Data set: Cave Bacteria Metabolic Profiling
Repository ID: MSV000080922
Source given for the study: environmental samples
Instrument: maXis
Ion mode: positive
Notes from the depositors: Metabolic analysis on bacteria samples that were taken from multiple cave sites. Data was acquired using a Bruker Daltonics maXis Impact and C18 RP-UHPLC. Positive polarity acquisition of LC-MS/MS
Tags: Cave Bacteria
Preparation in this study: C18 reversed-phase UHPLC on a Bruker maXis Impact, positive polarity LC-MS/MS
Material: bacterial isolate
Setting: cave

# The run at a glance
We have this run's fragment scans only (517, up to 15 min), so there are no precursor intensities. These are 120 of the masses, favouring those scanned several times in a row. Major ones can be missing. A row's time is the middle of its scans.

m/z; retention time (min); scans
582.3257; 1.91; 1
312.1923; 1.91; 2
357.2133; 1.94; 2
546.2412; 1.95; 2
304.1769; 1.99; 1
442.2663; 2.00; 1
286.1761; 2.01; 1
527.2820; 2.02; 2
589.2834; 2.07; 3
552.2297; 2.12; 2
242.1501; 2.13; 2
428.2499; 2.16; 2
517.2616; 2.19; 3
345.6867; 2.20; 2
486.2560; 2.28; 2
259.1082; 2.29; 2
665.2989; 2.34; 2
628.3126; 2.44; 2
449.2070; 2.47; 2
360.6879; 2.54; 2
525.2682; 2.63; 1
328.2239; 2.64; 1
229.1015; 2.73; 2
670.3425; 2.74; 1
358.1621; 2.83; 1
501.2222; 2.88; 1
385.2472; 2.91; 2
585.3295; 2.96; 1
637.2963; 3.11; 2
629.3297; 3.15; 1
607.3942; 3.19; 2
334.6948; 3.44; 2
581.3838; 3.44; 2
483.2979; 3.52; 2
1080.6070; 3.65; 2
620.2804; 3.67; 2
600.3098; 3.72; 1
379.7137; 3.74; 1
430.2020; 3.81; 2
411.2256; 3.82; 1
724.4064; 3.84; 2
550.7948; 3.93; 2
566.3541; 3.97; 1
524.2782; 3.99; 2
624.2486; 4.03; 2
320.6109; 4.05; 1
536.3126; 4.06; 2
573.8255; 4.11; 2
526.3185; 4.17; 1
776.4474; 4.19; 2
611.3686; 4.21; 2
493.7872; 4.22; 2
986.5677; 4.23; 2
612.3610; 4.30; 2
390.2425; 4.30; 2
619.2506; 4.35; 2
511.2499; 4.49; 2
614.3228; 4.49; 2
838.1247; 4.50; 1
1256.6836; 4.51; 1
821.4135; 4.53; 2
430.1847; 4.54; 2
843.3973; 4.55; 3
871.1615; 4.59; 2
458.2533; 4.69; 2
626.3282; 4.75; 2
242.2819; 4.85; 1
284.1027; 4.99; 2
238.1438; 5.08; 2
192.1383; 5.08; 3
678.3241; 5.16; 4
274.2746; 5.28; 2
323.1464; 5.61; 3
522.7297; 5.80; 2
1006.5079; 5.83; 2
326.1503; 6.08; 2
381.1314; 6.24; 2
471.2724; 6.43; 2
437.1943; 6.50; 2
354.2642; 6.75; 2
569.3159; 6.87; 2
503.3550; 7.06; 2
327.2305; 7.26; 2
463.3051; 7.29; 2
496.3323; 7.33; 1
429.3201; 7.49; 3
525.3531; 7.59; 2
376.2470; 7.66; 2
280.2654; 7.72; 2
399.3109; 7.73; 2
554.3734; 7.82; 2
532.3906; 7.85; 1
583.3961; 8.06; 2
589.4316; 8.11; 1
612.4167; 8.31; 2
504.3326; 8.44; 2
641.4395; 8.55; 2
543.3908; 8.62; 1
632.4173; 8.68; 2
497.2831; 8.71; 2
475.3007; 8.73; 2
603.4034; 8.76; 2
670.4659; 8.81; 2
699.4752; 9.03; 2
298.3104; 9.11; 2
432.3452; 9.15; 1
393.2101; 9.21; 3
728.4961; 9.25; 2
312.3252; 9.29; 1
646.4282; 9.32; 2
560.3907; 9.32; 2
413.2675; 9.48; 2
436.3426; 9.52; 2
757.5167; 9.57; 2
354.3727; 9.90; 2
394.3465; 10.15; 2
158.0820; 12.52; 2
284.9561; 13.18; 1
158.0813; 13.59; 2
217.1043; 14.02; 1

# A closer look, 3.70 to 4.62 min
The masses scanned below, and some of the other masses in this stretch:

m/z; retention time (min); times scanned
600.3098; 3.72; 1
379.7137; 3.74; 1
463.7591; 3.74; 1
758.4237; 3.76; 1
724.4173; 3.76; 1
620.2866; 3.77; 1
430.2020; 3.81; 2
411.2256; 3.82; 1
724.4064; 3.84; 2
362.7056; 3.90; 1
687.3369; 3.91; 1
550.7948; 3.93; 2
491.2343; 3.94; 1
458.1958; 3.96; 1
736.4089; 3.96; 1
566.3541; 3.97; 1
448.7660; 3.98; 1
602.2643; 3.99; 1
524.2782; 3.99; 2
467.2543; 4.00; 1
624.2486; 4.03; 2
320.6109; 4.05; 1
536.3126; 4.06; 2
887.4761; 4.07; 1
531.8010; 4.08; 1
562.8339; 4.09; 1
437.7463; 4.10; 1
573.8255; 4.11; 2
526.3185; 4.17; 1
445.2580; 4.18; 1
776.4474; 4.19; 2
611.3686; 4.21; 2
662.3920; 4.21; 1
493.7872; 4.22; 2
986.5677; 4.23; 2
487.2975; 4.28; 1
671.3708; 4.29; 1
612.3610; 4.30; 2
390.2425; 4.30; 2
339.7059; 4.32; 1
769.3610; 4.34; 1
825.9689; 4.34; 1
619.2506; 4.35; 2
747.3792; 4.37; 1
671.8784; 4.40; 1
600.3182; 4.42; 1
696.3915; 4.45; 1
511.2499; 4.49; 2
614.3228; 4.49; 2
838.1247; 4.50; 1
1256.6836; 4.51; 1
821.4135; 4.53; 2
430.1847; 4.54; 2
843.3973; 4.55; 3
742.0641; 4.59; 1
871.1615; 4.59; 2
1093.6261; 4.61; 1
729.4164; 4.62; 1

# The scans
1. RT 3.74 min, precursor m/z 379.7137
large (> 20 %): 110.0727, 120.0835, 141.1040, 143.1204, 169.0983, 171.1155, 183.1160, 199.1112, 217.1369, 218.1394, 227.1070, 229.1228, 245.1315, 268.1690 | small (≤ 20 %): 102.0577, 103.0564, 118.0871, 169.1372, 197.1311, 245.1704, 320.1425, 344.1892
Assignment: Small ions: 141.1040 C7H13N2O+, 118.0871 C5H12NO2+.

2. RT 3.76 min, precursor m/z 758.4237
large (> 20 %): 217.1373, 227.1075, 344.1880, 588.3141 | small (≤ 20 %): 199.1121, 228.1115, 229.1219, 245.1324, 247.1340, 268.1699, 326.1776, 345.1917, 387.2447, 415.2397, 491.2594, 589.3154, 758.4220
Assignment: Candidate ion formulas, none certain: C38H65NO12P+ 0.09.

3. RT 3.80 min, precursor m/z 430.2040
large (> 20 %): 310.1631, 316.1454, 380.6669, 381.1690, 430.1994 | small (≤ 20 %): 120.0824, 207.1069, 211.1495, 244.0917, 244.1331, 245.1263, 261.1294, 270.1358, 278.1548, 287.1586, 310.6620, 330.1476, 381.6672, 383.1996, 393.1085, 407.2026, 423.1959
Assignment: Unassigned.

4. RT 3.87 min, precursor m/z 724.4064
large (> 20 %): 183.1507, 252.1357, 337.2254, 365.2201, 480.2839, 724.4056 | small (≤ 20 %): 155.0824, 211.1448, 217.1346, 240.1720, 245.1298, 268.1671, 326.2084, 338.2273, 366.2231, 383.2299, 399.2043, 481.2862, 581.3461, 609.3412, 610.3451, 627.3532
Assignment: C37H54N7O8+; most likely C37H53N7O8 as [M+H]+. No structure assigned. Class: Polypeptides.
Structure candidates for C37H53N7O8 [M+H]+, most likely first:
CCC(C)C(NC(=O)C1CCCN1C(=O)CNC(=O)C1CCCN1C(=O)C(Cc1ccccc1)NC(=O)C1CCCN1)C(=O)N1CCCC1C(=O)O (in silico): 15%
CC(C)CC(NC(=O)C1CCCN1C(=O)CNC(=O)C1CCCN1C(=O)C(Cc1ccccc1)NC(=O)C1CCCN1)C(=O)N1CCCC1C(=O)O (in silico): 3%
other: 82%

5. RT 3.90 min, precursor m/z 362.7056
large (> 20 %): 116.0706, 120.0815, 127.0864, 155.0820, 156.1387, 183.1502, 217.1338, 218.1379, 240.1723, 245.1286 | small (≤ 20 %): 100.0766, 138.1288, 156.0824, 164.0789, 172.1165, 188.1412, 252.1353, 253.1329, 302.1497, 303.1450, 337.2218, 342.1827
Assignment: Small ions: 138.1288 C9H16N+, 116.0706 C5H10NO2+.

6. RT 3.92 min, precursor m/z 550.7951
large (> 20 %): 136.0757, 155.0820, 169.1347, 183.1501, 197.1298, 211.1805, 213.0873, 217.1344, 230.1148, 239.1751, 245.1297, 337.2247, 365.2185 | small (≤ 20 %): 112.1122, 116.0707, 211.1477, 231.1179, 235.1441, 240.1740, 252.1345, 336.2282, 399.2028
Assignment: Small ions: 116.0707 C5H10NO2+, 112.1122 C7H14N+.

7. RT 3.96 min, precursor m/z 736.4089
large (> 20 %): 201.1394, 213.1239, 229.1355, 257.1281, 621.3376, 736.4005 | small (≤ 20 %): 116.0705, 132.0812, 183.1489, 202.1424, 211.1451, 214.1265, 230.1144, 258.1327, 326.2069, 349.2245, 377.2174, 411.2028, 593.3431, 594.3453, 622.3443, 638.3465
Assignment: C38H54N7O8+; most likely C38H53N7O8 as [M+H]+. No structure assigned. A better scan would help confirm this.

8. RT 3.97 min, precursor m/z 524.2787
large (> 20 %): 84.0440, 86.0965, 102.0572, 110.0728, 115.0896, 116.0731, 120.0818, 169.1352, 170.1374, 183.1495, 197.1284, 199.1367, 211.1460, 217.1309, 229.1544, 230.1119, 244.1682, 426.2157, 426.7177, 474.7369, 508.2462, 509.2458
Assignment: Small ions: 86.0965 C5H12N+.

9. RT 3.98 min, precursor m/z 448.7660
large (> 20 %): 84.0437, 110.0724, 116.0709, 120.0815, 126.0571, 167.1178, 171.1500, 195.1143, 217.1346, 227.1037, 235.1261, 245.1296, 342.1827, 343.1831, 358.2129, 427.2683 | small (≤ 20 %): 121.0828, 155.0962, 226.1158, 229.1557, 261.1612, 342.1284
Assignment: Small ions: 116.0709 C5H10NO2+.

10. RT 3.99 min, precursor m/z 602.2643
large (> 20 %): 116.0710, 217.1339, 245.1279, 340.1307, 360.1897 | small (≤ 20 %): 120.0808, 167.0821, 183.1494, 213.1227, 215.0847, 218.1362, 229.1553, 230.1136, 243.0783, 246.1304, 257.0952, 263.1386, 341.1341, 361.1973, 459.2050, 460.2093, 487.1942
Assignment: C29H40N5O7S+; most likely C29H39N5O7S as [M+H]+. No structure assigned.
Structure candidates for C29H39N5O7S [M+H]+, most likely first:
CSCCC(NC(=O)C1CCC(=O)N1)C(=O)N1CCCC1C(=O)NC(Cc1ccccc1)C(=O)N1CCCC1C(=O)O (in silico): 22%
other: 78%

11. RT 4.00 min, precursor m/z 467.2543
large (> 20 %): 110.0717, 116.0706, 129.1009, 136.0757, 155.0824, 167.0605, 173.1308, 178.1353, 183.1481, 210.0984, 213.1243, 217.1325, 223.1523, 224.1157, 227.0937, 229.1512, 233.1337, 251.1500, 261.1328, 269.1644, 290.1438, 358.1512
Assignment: Small ions: 116.0706 C5H10NO2+.

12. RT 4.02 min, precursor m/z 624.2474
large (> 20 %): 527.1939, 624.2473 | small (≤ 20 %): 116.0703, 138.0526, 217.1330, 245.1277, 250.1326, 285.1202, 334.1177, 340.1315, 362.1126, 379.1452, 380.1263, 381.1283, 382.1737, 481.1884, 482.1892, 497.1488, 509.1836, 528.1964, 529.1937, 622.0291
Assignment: Appears at about the same time as scan 10, and together they fit one molecule, C29H39N5O7S, as [M+H]+ there and [M+Na]+ here. The ion is then C29H39N5NaO7S+.
Structure candidates for C29H39N5O7S [M+Na]+, most likely first:
CSCCC(NC(=O)C1CCC(=O)N1)C(=O)N1CCCC1C(=O)NC(Cc1ccccc1)C(=O)N1CCCC1C(=O)O (in silico): 15%
other: 85%

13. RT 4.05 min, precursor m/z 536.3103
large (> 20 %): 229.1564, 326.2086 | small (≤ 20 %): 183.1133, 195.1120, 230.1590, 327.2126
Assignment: Peaks explained: 195.1120 C10H15N2O2+, 183.1133 C9H15N2O2+. C26H42N5O7+; most likely C26H41N5O7 as [M+H]+. No structure assigned. Class: Polypeptides.
Structure candidates for C26H41N5O7 [M+H]+, most likely first:
CCC(C)C(NC(=O)C1CCCN1C(=O)C1CCCN1C(=O)C(NC(=O)C1CCC(=O)N1)C(C)C)C(=O)O (in silico): 10%
CC(C)CC(NC(=O)C1CCCN1C(=O)C1CCCN1C(=O)C(NC(=O)C1CCC(=O)N1)C(C)C)C(=O)O (in silico): 6%
other: 84%

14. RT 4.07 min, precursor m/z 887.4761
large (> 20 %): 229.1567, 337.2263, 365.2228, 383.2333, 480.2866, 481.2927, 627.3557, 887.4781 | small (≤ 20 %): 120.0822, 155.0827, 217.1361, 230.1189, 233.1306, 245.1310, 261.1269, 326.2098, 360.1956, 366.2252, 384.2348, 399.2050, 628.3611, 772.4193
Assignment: Assigned ions: 217.1361 C13H17N2O+, 155.0827 C7H11N2O2+. C46H63N8O10+; most likely C46H62N8O10 as [M+H]+. No structure assigned.
Structure candidates for C46H62N8O10 [M+H]+, most likely first:
CCC(C)C(NC(=O)C1CCCN1C(=O)CNC(=O)C1CCCN1C(=O)C(Cc1ccccc1)NC(=O)C1CCCN1C(=O)C(N)Cc1ccc(O)cc1)C(=O)N1CCCC1C(=O)O: 38%
CC(C)CC(NC(=O)C1CCCN1C(=O)CNC(=O)C1CCCN1C(=O)C(Cc1ccccc1)NC(=O)C1CCCN1C(=O)C(N)Cc1ccc(O)cc1)C(=O)N1CCCC1C(=O)O (in silico): 3%
other: 59%

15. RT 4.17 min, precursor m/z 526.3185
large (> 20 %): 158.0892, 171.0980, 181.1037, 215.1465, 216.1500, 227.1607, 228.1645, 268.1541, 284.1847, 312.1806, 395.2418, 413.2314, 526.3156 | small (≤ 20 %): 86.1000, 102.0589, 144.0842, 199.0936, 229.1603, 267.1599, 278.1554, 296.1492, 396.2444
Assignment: Unassigned.

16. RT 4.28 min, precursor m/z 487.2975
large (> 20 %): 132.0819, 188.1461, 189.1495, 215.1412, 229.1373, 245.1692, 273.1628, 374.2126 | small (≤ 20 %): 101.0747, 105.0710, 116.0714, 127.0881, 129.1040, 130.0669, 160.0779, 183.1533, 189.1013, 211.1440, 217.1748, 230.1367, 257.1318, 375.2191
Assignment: Tentative composition C26H39N4O5+. A better scan would help confirm this.

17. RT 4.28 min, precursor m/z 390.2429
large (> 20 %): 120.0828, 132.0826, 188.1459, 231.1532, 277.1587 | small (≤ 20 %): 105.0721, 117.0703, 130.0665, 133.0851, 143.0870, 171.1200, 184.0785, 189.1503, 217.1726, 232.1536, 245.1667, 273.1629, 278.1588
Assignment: Fragments: 277.1587 C20H21O+, 273.1629 C16H21N2O2+, 245.1667 C15H21N2O+, 132.0826 C9H10N+, 130.0665 C9H8N+, 117.0703 C9H9+. Tentative composition C21H32N3O4+. Much of the strong signal is not assigned to this ion.

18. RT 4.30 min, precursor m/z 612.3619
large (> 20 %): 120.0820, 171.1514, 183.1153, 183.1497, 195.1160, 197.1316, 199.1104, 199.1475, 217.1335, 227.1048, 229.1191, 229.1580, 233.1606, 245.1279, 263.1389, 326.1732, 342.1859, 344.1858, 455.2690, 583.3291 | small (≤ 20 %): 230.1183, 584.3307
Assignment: Small ions: 171.1514 C9H19N2O+.

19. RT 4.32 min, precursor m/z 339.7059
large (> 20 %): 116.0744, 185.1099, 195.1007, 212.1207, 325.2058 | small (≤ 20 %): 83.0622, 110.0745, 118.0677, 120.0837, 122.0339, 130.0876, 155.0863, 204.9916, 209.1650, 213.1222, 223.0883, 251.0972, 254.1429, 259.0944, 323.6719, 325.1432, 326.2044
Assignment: Small ions: 83.0622 C4H7N2+.

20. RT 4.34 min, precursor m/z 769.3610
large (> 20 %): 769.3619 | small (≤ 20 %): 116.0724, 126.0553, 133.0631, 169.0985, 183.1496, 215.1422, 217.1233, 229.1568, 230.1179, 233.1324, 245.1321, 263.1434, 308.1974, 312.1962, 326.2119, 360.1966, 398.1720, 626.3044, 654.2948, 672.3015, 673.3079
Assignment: C39H50N6NaO9+; most likely C39H50N6O9 as [M+Na]+. No structure assigned. This ion alone may not settle the call.

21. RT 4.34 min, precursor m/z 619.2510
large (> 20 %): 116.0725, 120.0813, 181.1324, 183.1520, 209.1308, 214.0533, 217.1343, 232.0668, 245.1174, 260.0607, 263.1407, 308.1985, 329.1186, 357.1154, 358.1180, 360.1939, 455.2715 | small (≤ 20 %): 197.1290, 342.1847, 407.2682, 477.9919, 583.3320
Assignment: Tentative composition C29H39N4O9S+. A better scan would help confirm this.

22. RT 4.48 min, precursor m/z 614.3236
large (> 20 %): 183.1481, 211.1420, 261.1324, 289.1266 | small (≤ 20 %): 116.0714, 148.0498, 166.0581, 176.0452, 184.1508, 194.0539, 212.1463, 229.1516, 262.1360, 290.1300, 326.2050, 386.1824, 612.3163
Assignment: Assigned product ions: 176.0452 C8H6N3O2+, 148.0498 C7H6N3O+, 116.0714 C5H10NO2+. Tentative composition C30H44N7O7+.

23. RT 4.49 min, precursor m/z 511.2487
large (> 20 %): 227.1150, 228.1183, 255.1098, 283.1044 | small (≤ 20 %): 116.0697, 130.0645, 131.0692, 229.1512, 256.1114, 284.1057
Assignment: C27H35N4O6+; most likely C27H34N4O6 as [M+H]+. No structure assigned. A better scan would help confirm this.

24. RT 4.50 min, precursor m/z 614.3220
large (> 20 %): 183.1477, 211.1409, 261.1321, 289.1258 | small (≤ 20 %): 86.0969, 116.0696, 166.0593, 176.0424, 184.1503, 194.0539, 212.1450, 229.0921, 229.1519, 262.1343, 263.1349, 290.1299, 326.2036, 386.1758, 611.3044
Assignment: Small ions: 116.0696 C5H10NO2+, 86.0969 C5H12N+.

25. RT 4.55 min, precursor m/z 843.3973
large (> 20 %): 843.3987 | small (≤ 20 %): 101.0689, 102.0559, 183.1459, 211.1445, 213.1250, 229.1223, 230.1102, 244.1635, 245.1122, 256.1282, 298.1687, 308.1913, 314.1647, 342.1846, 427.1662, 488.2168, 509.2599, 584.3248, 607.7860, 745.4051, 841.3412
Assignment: C41H56N8NaO10+; most likely C41H56N8O10 as [M+Na]+. No structure assigned. This ion alone may not settle the call.

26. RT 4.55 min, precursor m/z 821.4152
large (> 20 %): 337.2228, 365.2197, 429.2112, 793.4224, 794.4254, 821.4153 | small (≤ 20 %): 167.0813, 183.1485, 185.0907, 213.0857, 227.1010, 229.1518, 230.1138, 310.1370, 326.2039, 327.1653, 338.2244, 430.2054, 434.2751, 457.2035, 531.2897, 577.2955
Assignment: Appears at about the same time as scan 25, and the two masses fit one molecule, C41H56N8O10, as [M+Na]+ there and [M+H]+ here. The ion is then C41H57N8O10+.

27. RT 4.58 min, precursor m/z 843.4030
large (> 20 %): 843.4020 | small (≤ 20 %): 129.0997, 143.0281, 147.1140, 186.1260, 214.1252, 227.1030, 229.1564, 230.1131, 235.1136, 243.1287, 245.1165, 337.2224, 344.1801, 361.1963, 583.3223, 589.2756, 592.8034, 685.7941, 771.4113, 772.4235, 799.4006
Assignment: Tentative composition C41H56N8NaO10+. This ion alone may not settle the call.

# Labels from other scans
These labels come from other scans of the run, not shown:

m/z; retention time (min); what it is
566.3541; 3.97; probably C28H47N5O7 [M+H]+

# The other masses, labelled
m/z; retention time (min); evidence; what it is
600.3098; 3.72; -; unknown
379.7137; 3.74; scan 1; unknown
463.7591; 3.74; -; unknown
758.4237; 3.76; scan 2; unknown
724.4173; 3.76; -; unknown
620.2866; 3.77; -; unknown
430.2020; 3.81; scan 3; unknown
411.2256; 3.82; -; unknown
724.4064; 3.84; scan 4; probably C37H53N7O8 [M+H]+
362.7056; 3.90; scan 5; unknown
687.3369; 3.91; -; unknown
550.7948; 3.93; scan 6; unknown
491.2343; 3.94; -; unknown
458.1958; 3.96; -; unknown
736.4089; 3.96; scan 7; probably C38H53N7O8 [M+H]+
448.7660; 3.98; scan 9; unknown
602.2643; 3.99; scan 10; probably C29H39N5O7S [M+H]+
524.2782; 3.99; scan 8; unknown
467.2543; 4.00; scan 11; unknown
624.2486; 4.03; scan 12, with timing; probably [M+Na]+ of the molecule that gives 602.2643 (C29H39N5O7S)
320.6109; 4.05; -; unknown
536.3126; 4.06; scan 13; probably C26H41N5O7 [M+H]+
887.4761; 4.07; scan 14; probably C46H62N8O10 [M+H]+
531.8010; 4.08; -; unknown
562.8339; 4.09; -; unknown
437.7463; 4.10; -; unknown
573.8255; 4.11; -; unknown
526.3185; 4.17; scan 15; unknown
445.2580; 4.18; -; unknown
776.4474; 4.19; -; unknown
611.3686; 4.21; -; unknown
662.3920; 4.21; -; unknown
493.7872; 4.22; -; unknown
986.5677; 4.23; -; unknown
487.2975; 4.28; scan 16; tentatively C26H39N4O5+
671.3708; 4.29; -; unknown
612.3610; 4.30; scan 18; unknown
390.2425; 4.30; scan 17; tentatively C21H32N3O4+ (the spectrum may be mixed)
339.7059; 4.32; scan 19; unknown
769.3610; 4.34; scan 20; probably C39H50N6O9 [M+Na]+
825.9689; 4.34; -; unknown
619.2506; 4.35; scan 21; tentatively C29H39N4O9S+
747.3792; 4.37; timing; probably [M+H]+ of the molecule that gives 769.3610 (C39H50N6O9)
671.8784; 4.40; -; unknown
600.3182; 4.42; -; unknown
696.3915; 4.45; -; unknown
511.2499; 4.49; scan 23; probably C27H34N4O6 [M+H]+
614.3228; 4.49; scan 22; tentatively C30H44N7O7+
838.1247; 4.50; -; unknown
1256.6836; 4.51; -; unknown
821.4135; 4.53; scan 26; probably C41H56N8O10 [M+H]+
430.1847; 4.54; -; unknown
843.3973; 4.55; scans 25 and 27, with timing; probably [M+Na]+ of the molecule that gives 821.4135 (C41H56N8O10)
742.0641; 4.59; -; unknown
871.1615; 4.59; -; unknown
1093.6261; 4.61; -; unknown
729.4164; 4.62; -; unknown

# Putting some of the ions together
- At 3.99 min, 2 masses probably come from one molecule, C29H39N5O7S: 602.2643 [M+H]+ and 624.2486 [M+Na]+.
- At 4.34 min, 2 masses probably come from one molecule, C39H50N6O9: 769.3610 [M+Na]+ and 747.3792 [M+H]+.
- At 4.53 min, 2 masses probably come from one molecule, C41H56N8O10: 821.4135 [M+H]+ and 843.3973 [M+Na]+.